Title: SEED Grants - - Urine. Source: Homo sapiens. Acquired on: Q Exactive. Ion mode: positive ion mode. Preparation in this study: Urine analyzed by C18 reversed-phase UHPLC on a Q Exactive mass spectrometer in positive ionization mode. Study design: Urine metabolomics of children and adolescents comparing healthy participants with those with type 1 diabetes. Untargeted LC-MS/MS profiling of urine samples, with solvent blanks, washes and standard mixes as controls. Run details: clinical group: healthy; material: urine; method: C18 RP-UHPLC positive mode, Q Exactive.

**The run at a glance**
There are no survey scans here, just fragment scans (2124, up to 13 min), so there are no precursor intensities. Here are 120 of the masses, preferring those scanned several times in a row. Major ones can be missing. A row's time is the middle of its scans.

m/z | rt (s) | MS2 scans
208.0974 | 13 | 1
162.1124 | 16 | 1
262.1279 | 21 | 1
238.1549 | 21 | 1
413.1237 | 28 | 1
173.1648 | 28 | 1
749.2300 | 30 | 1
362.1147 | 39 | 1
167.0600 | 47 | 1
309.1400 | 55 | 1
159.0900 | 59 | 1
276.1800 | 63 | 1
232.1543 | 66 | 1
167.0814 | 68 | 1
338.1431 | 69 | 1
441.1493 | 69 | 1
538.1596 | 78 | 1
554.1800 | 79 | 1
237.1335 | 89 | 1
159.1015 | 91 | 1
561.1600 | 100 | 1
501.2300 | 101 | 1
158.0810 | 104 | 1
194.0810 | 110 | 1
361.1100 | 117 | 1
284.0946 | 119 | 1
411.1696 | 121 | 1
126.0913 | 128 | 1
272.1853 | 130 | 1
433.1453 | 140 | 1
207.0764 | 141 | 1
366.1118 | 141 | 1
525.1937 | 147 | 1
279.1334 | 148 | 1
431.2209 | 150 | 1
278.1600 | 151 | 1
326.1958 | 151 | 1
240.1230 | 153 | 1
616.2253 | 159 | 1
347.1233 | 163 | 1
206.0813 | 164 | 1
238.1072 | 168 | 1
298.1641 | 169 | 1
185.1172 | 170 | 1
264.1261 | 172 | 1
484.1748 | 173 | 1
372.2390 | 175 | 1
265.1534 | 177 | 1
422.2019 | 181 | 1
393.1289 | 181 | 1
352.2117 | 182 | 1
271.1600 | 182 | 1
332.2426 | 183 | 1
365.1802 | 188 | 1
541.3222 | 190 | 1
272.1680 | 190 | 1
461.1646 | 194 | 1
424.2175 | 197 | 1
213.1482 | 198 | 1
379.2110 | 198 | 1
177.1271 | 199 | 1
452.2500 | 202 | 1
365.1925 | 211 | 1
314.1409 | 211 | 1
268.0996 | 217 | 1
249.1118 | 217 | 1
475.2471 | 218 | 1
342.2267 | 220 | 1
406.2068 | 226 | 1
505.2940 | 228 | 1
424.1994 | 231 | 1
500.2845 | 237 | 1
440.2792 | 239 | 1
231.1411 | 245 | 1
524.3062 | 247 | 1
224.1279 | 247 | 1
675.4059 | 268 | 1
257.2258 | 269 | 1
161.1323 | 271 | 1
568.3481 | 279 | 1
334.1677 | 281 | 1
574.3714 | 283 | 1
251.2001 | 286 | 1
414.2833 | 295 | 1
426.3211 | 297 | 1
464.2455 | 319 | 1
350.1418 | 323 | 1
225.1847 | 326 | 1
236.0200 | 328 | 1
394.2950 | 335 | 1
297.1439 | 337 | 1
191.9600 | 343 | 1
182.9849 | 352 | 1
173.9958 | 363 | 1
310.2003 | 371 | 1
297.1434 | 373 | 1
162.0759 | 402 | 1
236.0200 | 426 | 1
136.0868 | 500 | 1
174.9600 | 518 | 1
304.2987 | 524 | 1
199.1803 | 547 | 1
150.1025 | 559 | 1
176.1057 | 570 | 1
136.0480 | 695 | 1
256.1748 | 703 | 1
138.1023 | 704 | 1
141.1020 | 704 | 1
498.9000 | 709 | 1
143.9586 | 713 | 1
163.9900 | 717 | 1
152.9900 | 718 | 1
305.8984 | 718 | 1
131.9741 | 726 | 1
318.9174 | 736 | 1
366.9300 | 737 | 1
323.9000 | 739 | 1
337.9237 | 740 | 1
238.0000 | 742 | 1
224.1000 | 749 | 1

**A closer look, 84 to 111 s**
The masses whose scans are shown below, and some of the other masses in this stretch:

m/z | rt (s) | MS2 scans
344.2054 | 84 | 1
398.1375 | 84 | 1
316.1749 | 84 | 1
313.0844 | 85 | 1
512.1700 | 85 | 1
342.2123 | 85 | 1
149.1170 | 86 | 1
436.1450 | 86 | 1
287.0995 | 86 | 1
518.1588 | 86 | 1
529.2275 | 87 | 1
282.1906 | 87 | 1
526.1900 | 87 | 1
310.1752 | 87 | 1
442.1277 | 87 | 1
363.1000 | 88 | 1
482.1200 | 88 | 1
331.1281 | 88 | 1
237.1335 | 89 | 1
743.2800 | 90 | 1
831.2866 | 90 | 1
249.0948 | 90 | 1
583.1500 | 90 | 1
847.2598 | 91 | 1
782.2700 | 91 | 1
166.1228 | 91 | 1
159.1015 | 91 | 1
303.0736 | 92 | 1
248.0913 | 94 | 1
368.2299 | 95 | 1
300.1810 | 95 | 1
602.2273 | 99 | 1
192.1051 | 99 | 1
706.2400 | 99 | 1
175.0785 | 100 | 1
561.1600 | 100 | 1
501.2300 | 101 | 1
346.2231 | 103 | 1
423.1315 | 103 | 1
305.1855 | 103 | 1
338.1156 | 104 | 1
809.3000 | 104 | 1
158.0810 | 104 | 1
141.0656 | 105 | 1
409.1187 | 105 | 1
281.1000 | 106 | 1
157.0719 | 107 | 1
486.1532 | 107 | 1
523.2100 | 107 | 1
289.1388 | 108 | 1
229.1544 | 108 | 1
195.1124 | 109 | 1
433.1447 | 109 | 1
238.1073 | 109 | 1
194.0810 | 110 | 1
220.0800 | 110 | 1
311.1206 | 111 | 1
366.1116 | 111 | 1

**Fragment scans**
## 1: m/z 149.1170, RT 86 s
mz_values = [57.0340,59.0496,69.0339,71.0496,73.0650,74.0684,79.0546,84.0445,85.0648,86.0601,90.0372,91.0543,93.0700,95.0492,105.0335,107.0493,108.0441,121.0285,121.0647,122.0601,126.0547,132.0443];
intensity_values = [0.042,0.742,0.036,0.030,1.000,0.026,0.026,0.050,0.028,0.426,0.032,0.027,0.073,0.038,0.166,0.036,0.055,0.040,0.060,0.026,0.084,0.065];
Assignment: Likely formula C7H16O3 ([M+H]+, ion C7H17O3+).
Assigned peaks:
  57.0340 = C3H5O+
  59.0496 = C3H7O+ (loss of C4H10O2)
  73.0650 = C4H9O+ (loss of C3H8O2)

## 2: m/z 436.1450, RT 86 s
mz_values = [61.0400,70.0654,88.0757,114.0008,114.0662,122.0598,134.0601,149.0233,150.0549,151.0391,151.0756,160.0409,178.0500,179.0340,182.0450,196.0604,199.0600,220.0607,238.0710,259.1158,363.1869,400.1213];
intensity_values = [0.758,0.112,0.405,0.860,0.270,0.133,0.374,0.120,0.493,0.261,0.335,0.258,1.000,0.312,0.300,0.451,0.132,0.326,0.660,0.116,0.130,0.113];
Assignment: Likely formula C17H25NO12 ([M+H]+, ion C17H26NO12+).
Candidates for C17H25NO12 [M+H]+, with the chance of each:
  CC(=O)NC1C(O)CC(O)(C(=O)O)OC1C(OC(C)=O)C(COC(C)=O)OC(C)=O: 0.27
  CC(=O)NC1C(OC(C)=O)CC(O)(C(=O)O)OC1C(OC(C)=O)C(O)COC(C)=O: 0.16
  CC(=O)NC1C(OC(C)=O)CC(O)(C(=O)O)OC1C(O)C(COC(C)=O)OC(C)=O: 0.03
  not listed: 0.54
Assigned peaks:
  70.0654 = C4H8N+
  88.0757 = C4H10NO+
  122.0598 = C7H8NO+
  134.0601 = C8H8NO+
  149.0233 = C8H5O3+
  150.0549 = C8H8NO2+
  151.0391 = C8H7O3+
  151.0756 = C9H11O2+
  178.0500 = C9H8NO3+
  179.0340 = C9H7O4+
  182.0450 = C8H8NO4+
  196.0604 = C9H10NO4+
  199.0600 = C9H11O5+
  220.0607 = C11H10NO4+
  238.0710 = C11H12NO5+

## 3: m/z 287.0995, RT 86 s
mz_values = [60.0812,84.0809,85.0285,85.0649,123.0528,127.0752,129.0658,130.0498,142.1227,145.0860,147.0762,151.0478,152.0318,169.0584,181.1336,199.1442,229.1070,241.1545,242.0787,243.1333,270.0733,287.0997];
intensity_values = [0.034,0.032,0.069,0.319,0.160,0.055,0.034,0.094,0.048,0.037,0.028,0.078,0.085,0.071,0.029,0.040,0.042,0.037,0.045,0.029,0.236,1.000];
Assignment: Tentatively Phenylacetylglutamine, NC(=O)CCC(NC(=O)Cc1ccccc1)C(=O)O (C13H16N2O4, [M+Na]+).
Candidates for C13H16N2O4 [M+Na]+, with the chance of each:
  Phenylacetylglutamine, NC(=O)CCC(NC(=O)Cc1ccccc1)C(=O)O: 0.65
  not listed: 0.35
Assigned peaks:
  60.0812 = C3H10N+
  84.0809 = C5H10N+
  85.0285 = C4H5O2+
  85.0649 = C5H9O+
  123.0528 = C4H8N2NaO+
  127.0752 = C7H11O2+
  129.0658 = C5H9N2O2+
  130.0498 = C5H8NO3+
  145.0860 = C7H13O3+
  147.0762 = C5H11N2O3+
  151.0478 = C5H8N2NaO2+
  152.0318 = C5H7NNaO3+
  169.0584 = C5H10N2NaO3+
  229.1070 = C12H16NNaO2+•
  242.0787 = C12H13NNaO3+ (loss of CH3NO)
  270.0733 = C13H13NNaO4+ (loss of NH3)
  287.0997 = C13H16N2NaO4+ precursor

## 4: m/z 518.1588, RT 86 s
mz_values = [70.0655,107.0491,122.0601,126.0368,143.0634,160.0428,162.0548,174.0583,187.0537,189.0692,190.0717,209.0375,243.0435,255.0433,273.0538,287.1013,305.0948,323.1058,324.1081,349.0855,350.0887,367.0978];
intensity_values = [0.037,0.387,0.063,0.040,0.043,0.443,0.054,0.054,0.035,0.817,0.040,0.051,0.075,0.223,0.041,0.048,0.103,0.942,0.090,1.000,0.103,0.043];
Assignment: Formula candidates: C24H28N3O8S+, score 0.11. Small ions: 122.0601 C7H8NO+.

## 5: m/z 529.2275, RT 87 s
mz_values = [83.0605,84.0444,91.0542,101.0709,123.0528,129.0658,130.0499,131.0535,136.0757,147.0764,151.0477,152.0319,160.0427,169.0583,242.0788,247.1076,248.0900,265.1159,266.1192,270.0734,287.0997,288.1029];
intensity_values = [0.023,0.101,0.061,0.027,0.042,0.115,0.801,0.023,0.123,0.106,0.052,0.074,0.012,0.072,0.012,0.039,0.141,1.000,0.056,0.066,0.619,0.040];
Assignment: Elutes with scan 3, and together they fit one molecule, C13H16N2O4, as [M+Na]+ there and [2M+H]+ here. That would make the ion C26H33N4O8+.
Assigned peaks:
  84.0444 = C4H6NO+
  91.0542 = C7H7+
  129.0658 = C5H9N2O2+
  130.0499 = C5H8NO3+
  136.0757 = C8H10NO+
  147.0764 = C5H11N2O3+

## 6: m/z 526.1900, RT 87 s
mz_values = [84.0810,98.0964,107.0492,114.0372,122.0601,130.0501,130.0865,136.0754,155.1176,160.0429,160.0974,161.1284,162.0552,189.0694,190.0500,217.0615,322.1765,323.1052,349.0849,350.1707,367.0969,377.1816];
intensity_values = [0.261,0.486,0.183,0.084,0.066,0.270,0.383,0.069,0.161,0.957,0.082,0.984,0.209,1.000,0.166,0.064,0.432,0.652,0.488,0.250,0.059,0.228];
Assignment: Small ions: 160.0974 C7H14NO3+, 130.0865 C6H12NO2+, 130.0501 C5H8NO3+, 122.0601 C7H8NO+, 107.0492 C7H7O+, 98.0964 C6H12N+, 84.0810 C5H10N+.

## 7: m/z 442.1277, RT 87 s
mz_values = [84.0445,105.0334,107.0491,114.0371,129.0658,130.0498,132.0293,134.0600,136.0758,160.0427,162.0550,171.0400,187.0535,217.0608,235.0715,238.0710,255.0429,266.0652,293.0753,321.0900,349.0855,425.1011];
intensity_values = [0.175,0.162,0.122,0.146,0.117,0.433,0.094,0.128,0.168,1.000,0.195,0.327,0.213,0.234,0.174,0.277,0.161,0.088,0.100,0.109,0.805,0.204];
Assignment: Tentative composition C18H24N3O8S+.
Candidates for C18H23N3O8S [M+H]+, with the chance of each:
  gamma-glutamyl-S-[hydroxy(phenyl)acetyl]cysteinylglycine, NC(CCC(=O)NC(CSC(=O)C(O)c1ccccc1)C(=O)NCC(=O)O)C(=O)O: 0.20
  not listed: 0.80
Assigned peaks:
  84.0445 = C4H6NO+
  105.0334 = C7H5O+
  107.0491 = C7H7O+
  114.0371 = C5H8NS+
  129.0658 = C5H9N2O2+
  130.0498 = C5H8NO3+
  132.0293 = C4H6NO4+
  134.0600 = C8H8NO+
  136.0758 = C8H10NO+
  160.0427 = C6H10NO2S+
  162.0550 = C9H8NO2+
  171.0400 = C6H7N2O4+
  217.0608 = C11H9N2O3+
  235.0715 = C11H11N2O4+
  238.0710 = C11H12NO5+
  255.0429 = C10H11N2O4S+
  266.0652 = C12H12NO6+
  321.0900 = C15H17N2O4S+
  349.0855 = C16H17N2O5S+ (loss of C2H7NO3)
  425.1011 = C18H21N2O8S+ (loss of NH3)

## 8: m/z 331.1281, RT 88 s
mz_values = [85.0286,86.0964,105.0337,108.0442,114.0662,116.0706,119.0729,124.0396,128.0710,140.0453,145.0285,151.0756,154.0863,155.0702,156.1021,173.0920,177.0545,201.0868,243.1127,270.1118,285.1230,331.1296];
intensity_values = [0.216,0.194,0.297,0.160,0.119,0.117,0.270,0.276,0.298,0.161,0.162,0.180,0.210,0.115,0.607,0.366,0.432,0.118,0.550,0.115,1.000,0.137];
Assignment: Tentative composition C17H19N2O5+.
Assigned peaks:
  85.0286 = C4H5O2+
  86.0964 = C5H12N+
  105.0337 = C7H5O+
  108.0442 = C6H6NO+
  116.0706 = C5H10NO2+
  119.0729 = C8H9N+•
  124.0396 = C6H6NO2+
  128.0710 = C6H10NO2+
  145.0285 = C9H5O2+
  151.0756 = C9H11O2+
  154.0863 = C8H12NO2+
  155.0702 = C8H11O3+
  156.1021 = C8H14NO2+
  173.0920 = C7H13N2O3+
  177.0545 = C10H9O3+
  201.0868 = C8H13N2O4+
  243.1127 = C14H15N2O2+ (loss of C3H4O3)
  270.1118 = C16H16NO3+ (loss of CH3NO2)
  285.1230 = C16H17N2O3+ (loss of CH2O2)
  331.1296 = C17H19N2O5+ precursor

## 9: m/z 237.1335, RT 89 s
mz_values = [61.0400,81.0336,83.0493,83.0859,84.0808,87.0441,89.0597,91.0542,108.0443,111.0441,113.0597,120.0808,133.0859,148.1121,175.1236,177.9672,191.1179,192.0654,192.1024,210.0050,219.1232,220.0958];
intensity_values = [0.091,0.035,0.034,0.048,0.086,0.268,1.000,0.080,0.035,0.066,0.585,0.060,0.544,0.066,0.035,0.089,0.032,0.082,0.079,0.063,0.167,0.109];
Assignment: Likely formula C10H20O6 ([M+H]+, ion C10H21O6+).
Assigned peaks:
  83.0859 = C6H11+
  87.0441 = C4H7O2+
  89.0597 = C4H9O2+
  91.0542 = C7H7+
  111.0441 = C6H7O2+
  113.0597 = C6H9O2+
  133.0859 = C6H13O3+
  219.1232 = C10H19O5+ (loss of H2O)

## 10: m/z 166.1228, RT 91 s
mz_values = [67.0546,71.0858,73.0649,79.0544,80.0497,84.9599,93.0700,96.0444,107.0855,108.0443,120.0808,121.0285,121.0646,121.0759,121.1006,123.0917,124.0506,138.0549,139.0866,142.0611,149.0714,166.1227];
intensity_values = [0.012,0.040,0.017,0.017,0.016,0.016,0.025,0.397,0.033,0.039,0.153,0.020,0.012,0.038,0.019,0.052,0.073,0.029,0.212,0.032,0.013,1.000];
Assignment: The ion is C10H16NO+.
Assigned peaks:
  71.0858 = C5H11+ (loss of C5H5NO)
  73.0649 = C4H9O+ (loss of C6H7N)
  79.0544 = C6H7+ (loss of C4H9NO)
  93.0700 = C7H9+ (loss of C3H7NO)
  96.0444 = C5H6NO+ (loss of C5H10)
  107.0855 = C8H11+ (loss of C2H5NO)
  108.0443 = C6H6NO+ (loss of C4H10)
  120.0808 = C8H10N+ (loss of C2H6O)
  121.1006 = C9H13+ (loss of CH3NO)
  166.1227 = C10H16NO+ precursor

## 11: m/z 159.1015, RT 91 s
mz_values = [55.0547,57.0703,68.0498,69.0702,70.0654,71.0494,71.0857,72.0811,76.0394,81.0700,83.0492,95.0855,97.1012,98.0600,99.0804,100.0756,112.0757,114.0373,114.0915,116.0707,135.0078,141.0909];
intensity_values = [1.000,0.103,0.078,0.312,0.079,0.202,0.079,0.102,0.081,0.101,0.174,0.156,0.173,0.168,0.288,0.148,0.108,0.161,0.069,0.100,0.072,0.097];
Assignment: Likely formula C8H14O3 ([M+H]+, ion C8H15O3+).
Assigned peaks:
  55.0547 = C4H7+
  57.0703 = C4H9+
  69.0702 = C5H9+ (loss of C3H6O3)
  71.0494 = C4H7O+ (loss of C4H8O2)
  71.0857 = C5H11+ (loss of C3H4O3)
  81.0700 = C6H9+ (loss of C2H6O3)
  83.0492 = C5H7O+ (loss of C3H8O2)
  95.0855 = C7H11+ (loss of CH2O2 + H2O)
  97.1012 = C7H13+ (loss of CH2O3)
  99.0804 = C6H11O+ (loss of C2H4O2)
  141.0909 = C8H13O2+ (loss of H2O)

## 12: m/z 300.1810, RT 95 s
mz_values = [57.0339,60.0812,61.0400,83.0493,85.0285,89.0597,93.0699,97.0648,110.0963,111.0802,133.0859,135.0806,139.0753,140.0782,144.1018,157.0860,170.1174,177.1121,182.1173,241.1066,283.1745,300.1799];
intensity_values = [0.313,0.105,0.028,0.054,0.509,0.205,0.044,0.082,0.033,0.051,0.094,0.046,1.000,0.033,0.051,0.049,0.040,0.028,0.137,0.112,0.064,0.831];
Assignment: Fragments are those of a acylcarnitine. Mass fits CAR 8:2;O, C15H25NO5, as [M+H]+.
Assigned peaks:
  57.0339 = C3H5O+
  60.0812 = C3H10N+
  83.0493 = C5H7O+
  85.0285 = C4H5O2+
  89.0597 = C4H9O2+
  93.0699 = C7H9+
  97.0648 = C6H9O+
  111.0802 = C7H11O+
  133.0859 = C6H13O3+
  135.0806 = C9H11O+
  139.0753 = C8H11O2+
  144.1018 = C7H14NO2+
  157.0860 = C8H13O3+
  170.1174 = C9H16NO2+
  182.1173 = C10H16NO2+
  241.1066 = C12H17O5+ (loss of C3H9N)
  300.1799 = C15H26NO5+ precursor

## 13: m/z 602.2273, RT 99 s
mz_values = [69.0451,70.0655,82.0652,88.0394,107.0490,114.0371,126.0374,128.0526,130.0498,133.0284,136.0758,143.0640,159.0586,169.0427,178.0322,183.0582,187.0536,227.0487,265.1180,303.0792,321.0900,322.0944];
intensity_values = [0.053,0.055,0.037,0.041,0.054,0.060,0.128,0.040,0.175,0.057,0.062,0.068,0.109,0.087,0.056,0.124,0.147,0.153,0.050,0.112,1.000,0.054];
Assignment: Tentative composition C28H36N5O8S+.
Assigned peaks:
  69.0451 = C3H5N2+
  70.0655 = C4H8N+
  88.0394 = C3H6NO2+
  107.0490 = C7H7O+
  114.0371 = C5H8NS+
  126.0374 = C6H8NS+
  130.0498 = C5H8NO3+
  133.0284 = C8H5O2+
  136.0758 = C8H10NO+
  143.0640 = C6H11N2S+
  159.0586 = C6H11N2OS+
  169.0427 = C7H9N2OS+
  178.0322 = C9H8NOS+
  183.0582 = C8H11N2OS+
  265.1180 = C13H17N2O4+

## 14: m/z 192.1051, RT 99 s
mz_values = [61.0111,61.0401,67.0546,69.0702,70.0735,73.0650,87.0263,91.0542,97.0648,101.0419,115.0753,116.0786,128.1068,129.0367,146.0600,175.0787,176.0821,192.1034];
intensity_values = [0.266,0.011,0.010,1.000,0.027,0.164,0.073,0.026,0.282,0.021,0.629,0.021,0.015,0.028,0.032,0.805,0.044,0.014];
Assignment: The ion is C8H18NO2S+.
Assigned peaks:
  61.0111 = C2H5S+
  69.0702 = C5H9+
  73.0650 = C4H9O+
  87.0263 = C4H7S+
  97.0648 = C6H9O+
  115.0753 = C6H11O2+ (loss of C2H7NS)
  175.0787 = C8H15O2S+ (loss of NH3)
  192.1034 = C8H18NO2S+ precursor

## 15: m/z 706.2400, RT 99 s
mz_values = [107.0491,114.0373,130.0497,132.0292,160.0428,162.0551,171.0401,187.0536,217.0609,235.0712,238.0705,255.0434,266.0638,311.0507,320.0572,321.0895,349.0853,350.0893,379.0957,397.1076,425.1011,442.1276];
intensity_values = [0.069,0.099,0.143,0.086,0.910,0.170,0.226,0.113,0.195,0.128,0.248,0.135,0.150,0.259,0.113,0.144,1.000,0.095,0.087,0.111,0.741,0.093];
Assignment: Formula candidates: C34H39F3N3O8S+, score 0.81. Top candidate: [M+H]+ of C34H38F3N3O8S. Under C34H39F3N3O8S+: peaks explained: 160.0428 C6H10NO2S+, 132.0292 C4H6NO4+, 130.0497 C5H8NO3+, 114.0373 C5H8NS+, 107.0491 C7H7O+.

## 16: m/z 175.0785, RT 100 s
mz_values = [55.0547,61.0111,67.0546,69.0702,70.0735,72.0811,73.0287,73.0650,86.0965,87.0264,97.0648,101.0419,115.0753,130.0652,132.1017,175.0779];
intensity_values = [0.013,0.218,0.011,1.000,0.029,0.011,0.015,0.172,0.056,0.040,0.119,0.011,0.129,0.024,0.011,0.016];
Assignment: The ion is C8H15O2S+.
Assigned peaks:
  61.0111 = C2H5S+
  69.0702 = C5H9+
  73.0650 = C4H9O+
  87.0264 = C4H7S+ (loss of C4H8O2)
  97.0648 = C6H9O+ (loss of C2H6OS)
  115.0753 = C6H11O2+ (loss of C2H4S)
  175.0779 = C8H15O2S+ precursor

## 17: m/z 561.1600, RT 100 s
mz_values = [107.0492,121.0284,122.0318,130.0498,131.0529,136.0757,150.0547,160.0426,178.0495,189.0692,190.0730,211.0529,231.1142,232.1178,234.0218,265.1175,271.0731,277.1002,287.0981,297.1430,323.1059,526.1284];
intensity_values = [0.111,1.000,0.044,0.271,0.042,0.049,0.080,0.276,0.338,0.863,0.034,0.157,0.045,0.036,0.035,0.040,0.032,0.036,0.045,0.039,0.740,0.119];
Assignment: Small ions: 130.0498 C5H8NO3+, 107.0492 C7H7O+.

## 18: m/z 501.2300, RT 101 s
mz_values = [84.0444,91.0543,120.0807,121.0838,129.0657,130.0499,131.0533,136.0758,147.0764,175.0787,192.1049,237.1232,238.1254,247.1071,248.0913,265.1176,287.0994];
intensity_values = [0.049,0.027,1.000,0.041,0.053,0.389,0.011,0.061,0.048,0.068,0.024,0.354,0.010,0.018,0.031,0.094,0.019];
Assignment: Small ions: 136.0758 C8H10NO+, 130.0499 C5H8NO3+, 129.0657 C5H9N2O2+, 120.0807 C8H10N+.

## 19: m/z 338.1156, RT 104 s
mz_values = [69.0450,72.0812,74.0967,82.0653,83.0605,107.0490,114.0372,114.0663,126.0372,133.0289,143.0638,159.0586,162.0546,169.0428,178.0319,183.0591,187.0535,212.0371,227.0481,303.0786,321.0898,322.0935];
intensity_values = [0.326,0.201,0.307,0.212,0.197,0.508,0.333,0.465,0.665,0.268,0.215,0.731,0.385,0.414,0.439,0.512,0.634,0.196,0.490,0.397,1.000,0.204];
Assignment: Formula candidates: C15H20N3O4S+, score 0.65. Under C15H20N3O4S+: fragments: 321.0898 C15H17N2O4S+, 303.0786 C15H15N2O3S+, 227.0481 C9H11N2O3S+, 212.0371 C9H10NO3S+, 187.0535 C7H11N2O2S+, 183.0591 C8H11N2OS+, 178.0319 C9H8NOS+, 169.0428 C7H9N2OS+, 162.0546 C9H8NO2+, 159.0586 C6H11N2OS+, 143.0638 C6H11N2S+, 133.0289 C8H5O2+, 126.0372 C6H8NS+, 114.0663 C4H8N3O+, 114.0372 C5H8NS+, 107.0490 C7H7O+, 83.0605 C4H7N2+, 82.0653 C5H8N+, 74.0967 C4H12N+, 72.0812 C4H10N+, 69.0450 C3H5N2+. Mass differences fit NH3 to 321.0898, H2O + NH3 to 303.0786.

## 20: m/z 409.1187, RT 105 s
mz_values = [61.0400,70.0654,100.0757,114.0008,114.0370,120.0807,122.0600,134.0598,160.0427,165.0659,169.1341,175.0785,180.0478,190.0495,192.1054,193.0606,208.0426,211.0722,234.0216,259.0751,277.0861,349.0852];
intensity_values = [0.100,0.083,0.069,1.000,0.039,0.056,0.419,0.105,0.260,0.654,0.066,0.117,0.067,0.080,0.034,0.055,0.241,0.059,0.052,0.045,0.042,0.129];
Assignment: Small ions: 169.1341 C9H17N2O+, 120.0807 C8H10N+, 70.0654 C4H8N+.

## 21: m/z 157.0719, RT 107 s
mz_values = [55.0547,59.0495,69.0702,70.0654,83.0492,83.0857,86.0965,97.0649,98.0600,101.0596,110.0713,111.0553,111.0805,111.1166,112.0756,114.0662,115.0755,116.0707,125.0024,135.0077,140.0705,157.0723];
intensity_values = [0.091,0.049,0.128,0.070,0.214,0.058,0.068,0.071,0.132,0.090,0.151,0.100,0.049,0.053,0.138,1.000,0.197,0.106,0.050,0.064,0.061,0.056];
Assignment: The ion is C5H9N4O2+.

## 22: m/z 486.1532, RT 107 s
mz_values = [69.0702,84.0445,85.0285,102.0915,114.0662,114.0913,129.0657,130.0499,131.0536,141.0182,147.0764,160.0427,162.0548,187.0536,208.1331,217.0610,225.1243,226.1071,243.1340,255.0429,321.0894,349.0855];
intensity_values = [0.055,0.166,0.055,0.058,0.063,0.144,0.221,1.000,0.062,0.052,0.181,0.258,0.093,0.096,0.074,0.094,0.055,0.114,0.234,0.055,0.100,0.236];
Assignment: Formula candidates: C20H28N3O9S+, score 0.60. Top candidate: [M+H]+ of C20H27N3O9S. Under C20H28N3O9S+: fragments: 349.0855 C16H17N2O5S+, 321.0894 C15H17N2O4S+, 243.1340 C11H19N2O4+, 226.1071 C11H16NO4+, 225.1243 C11H17N2O3+, 217.0610 C11H9N2O3+, 208.1331 C12H18NO2+, 162.0548 C9H8NO2+, 160.0427 C6H10NO2S+, 147.0764 C5H11N2O3+, 141.0182 C6H5O4+, 130.0499 C5H8NO3+, 129.0657 C5H9N2O2+, 114.0913 C6H12NO+, 114.0662 C4H8N3O+, 102.0915 C5H12NO+, 85.0285 C4H5O2+, 84.0445 C4H6NO+, 69.0702 C5H9+.

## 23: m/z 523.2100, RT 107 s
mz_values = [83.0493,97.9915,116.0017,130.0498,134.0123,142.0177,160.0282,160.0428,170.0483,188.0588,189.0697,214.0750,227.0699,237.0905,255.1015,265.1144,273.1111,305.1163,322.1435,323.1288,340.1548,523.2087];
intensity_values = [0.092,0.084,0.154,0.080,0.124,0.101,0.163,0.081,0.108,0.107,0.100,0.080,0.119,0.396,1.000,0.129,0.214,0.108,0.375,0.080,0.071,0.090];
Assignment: Small ions: 130.0498 C5H8NO3+, 83.0493 C5H7O+.

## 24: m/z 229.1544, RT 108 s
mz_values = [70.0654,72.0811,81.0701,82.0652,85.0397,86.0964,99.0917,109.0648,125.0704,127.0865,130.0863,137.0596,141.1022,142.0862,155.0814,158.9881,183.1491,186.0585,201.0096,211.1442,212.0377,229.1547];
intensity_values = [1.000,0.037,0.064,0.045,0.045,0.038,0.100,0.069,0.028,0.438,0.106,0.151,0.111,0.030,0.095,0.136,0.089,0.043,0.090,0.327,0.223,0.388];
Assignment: Likely formula C11H20N2O3 ([M+H]+, ion C11H21N2O3+). Class: Carboxylic acids and derivatives.
Assigned peaks:
  70.0654 = C4H8N+
  81.0701 = C6H9+
  82.0652 = C5H8N+
  85.0397 = C3H5N2O+
  99.0917 = C5H11N2+
  109.0648 = C7H9O+
  127.0865 = C6H11N2O+
  130.0863 = C6H12NO2+ (loss of C5H9NO)
  137.0596 = C8H9O2+
  141.1022 = C7H13N2O+ (loss of C4H8O2)
  155.0814 = C7H11N2O2+ (loss of C4H10O)
  183.1491 = C10H19N2O+ (loss of CH2O2)
  211.1442 = C11H19N2O2+ (loss of H2O)
  229.1547 = C11H21N2O3+ precursor

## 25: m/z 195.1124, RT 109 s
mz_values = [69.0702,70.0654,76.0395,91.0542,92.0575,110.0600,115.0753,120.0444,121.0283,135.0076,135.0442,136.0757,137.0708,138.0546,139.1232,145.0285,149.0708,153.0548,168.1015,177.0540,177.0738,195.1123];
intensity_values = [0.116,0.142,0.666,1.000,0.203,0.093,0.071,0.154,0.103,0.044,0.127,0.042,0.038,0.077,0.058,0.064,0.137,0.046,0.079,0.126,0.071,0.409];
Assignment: The ion is C10H15N2O2+.
Assigned peaks:
  69.0702 = C5H9+
  70.0654 = C4H8N+
  76.0395 = C2H6NO2+
  91.0542 = C7H7+
  110.0600 = C6H8NO+ (loss of C4H7NO)
  115.0753 = C6H11O2+ (loss of C4H4N2)
  120.0444 = C7H6NO+ (loss of C3H9NO)
  121.0283 = C7H5O2+ (loss of C3H10N2)
  135.0442 = C8H7O2+ (loss of C2H8N2)
  136.0757 = C8H10NO+ (loss of C2H5NO)
  138.0546 = C7H8NO2+ (loss of C3H7N)
  139.1232 = C8H15N2+ (loss of C2O2)
  149.0708 = C8H9N2O+ (loss of C2H6O)
  168.1015 = C9H14NO2+ (loss of HCN)
  195.1123 = C10H15N2O2+ precursor

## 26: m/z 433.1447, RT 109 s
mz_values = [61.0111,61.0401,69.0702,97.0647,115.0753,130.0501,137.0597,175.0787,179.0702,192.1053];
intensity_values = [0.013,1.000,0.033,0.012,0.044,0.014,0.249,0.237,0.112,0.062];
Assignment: Formula candidates: C18H29N2O6S2+, score 0.19.

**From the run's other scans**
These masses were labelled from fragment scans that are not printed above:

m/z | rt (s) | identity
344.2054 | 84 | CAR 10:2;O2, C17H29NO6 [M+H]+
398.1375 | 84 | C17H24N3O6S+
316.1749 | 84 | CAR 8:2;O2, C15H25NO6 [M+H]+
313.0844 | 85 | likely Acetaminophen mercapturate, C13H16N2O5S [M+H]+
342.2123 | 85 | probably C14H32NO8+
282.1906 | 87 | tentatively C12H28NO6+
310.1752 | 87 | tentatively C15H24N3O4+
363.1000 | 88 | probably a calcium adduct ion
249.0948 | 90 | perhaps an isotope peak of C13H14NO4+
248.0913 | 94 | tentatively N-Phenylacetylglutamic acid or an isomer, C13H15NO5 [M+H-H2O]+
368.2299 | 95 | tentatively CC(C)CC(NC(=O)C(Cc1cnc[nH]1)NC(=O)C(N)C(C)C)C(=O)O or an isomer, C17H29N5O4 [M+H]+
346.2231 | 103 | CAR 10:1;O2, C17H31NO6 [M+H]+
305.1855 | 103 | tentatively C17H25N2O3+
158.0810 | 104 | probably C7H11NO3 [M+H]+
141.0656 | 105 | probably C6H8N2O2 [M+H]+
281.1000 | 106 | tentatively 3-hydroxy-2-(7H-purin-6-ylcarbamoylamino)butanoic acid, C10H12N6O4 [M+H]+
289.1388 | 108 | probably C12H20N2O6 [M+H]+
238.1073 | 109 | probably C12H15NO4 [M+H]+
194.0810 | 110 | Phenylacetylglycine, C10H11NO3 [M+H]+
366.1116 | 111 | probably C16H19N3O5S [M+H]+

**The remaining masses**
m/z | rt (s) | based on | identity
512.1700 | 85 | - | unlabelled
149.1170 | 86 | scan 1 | probably C7H16O3 [M+H]+
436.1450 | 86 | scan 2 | probably C17H25NO12 [M+H]+
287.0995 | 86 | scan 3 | tentatively Phenylacetylglutamine, C13H16N2O4 [M+Na]+
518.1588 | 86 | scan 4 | unlabelled
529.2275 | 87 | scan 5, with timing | probably [2M+H]+ of the molecule that gives 287.0995 (tentatively Phenylacetylglutamine)
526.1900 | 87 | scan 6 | unlabelled
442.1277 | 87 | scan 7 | tentatively C18H24N3O8S+
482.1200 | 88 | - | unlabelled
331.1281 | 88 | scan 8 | tentatively C17H19N2O5+
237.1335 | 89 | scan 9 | probably C10H20O6 [M+H]+
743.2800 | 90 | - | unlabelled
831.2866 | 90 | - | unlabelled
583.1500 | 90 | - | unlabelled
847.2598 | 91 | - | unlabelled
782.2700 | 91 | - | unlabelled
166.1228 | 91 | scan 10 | C10H16NO+
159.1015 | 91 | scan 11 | probably C8H14O3 [M+H]+
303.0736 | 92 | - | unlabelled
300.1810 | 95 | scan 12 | CAR 8:2;O, C15H25NO5 [M+H]+
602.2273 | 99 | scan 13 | tentatively C28H36N5O8S+
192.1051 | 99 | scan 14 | C8H18NO2S+
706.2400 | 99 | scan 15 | unlabelled
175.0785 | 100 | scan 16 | C8H15O2S+
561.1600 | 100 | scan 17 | unlabelled
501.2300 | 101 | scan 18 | unlabelled
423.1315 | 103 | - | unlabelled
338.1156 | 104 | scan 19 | unlabelled
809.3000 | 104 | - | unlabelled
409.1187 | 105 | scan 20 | unlabelled
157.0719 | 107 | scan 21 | probably C5H9N4O2+
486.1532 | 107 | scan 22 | unlabelled
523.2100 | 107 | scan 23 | unlabelled
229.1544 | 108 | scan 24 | probably C11H20N2O3 [M+H]+
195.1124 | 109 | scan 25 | C10H15N2O2+
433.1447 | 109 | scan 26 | unlabelled
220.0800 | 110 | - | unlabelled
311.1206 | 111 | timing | probably [M+Na]+ of the molecule that gives 289.1388 (C12H20N2O6)

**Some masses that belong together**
- At 86 s, 2 masses probably come from one molecule, tentatively Phenylacetylglutamine (C13H16N2O4): 287.0995 [M+Na]+ and 529.2275 [2M+H]+.
- At 108 s, 2 masses probably come from one molecule, C12H20N2O6: 289.1388 [M+H]+ and 311.1206 [M+Na]+.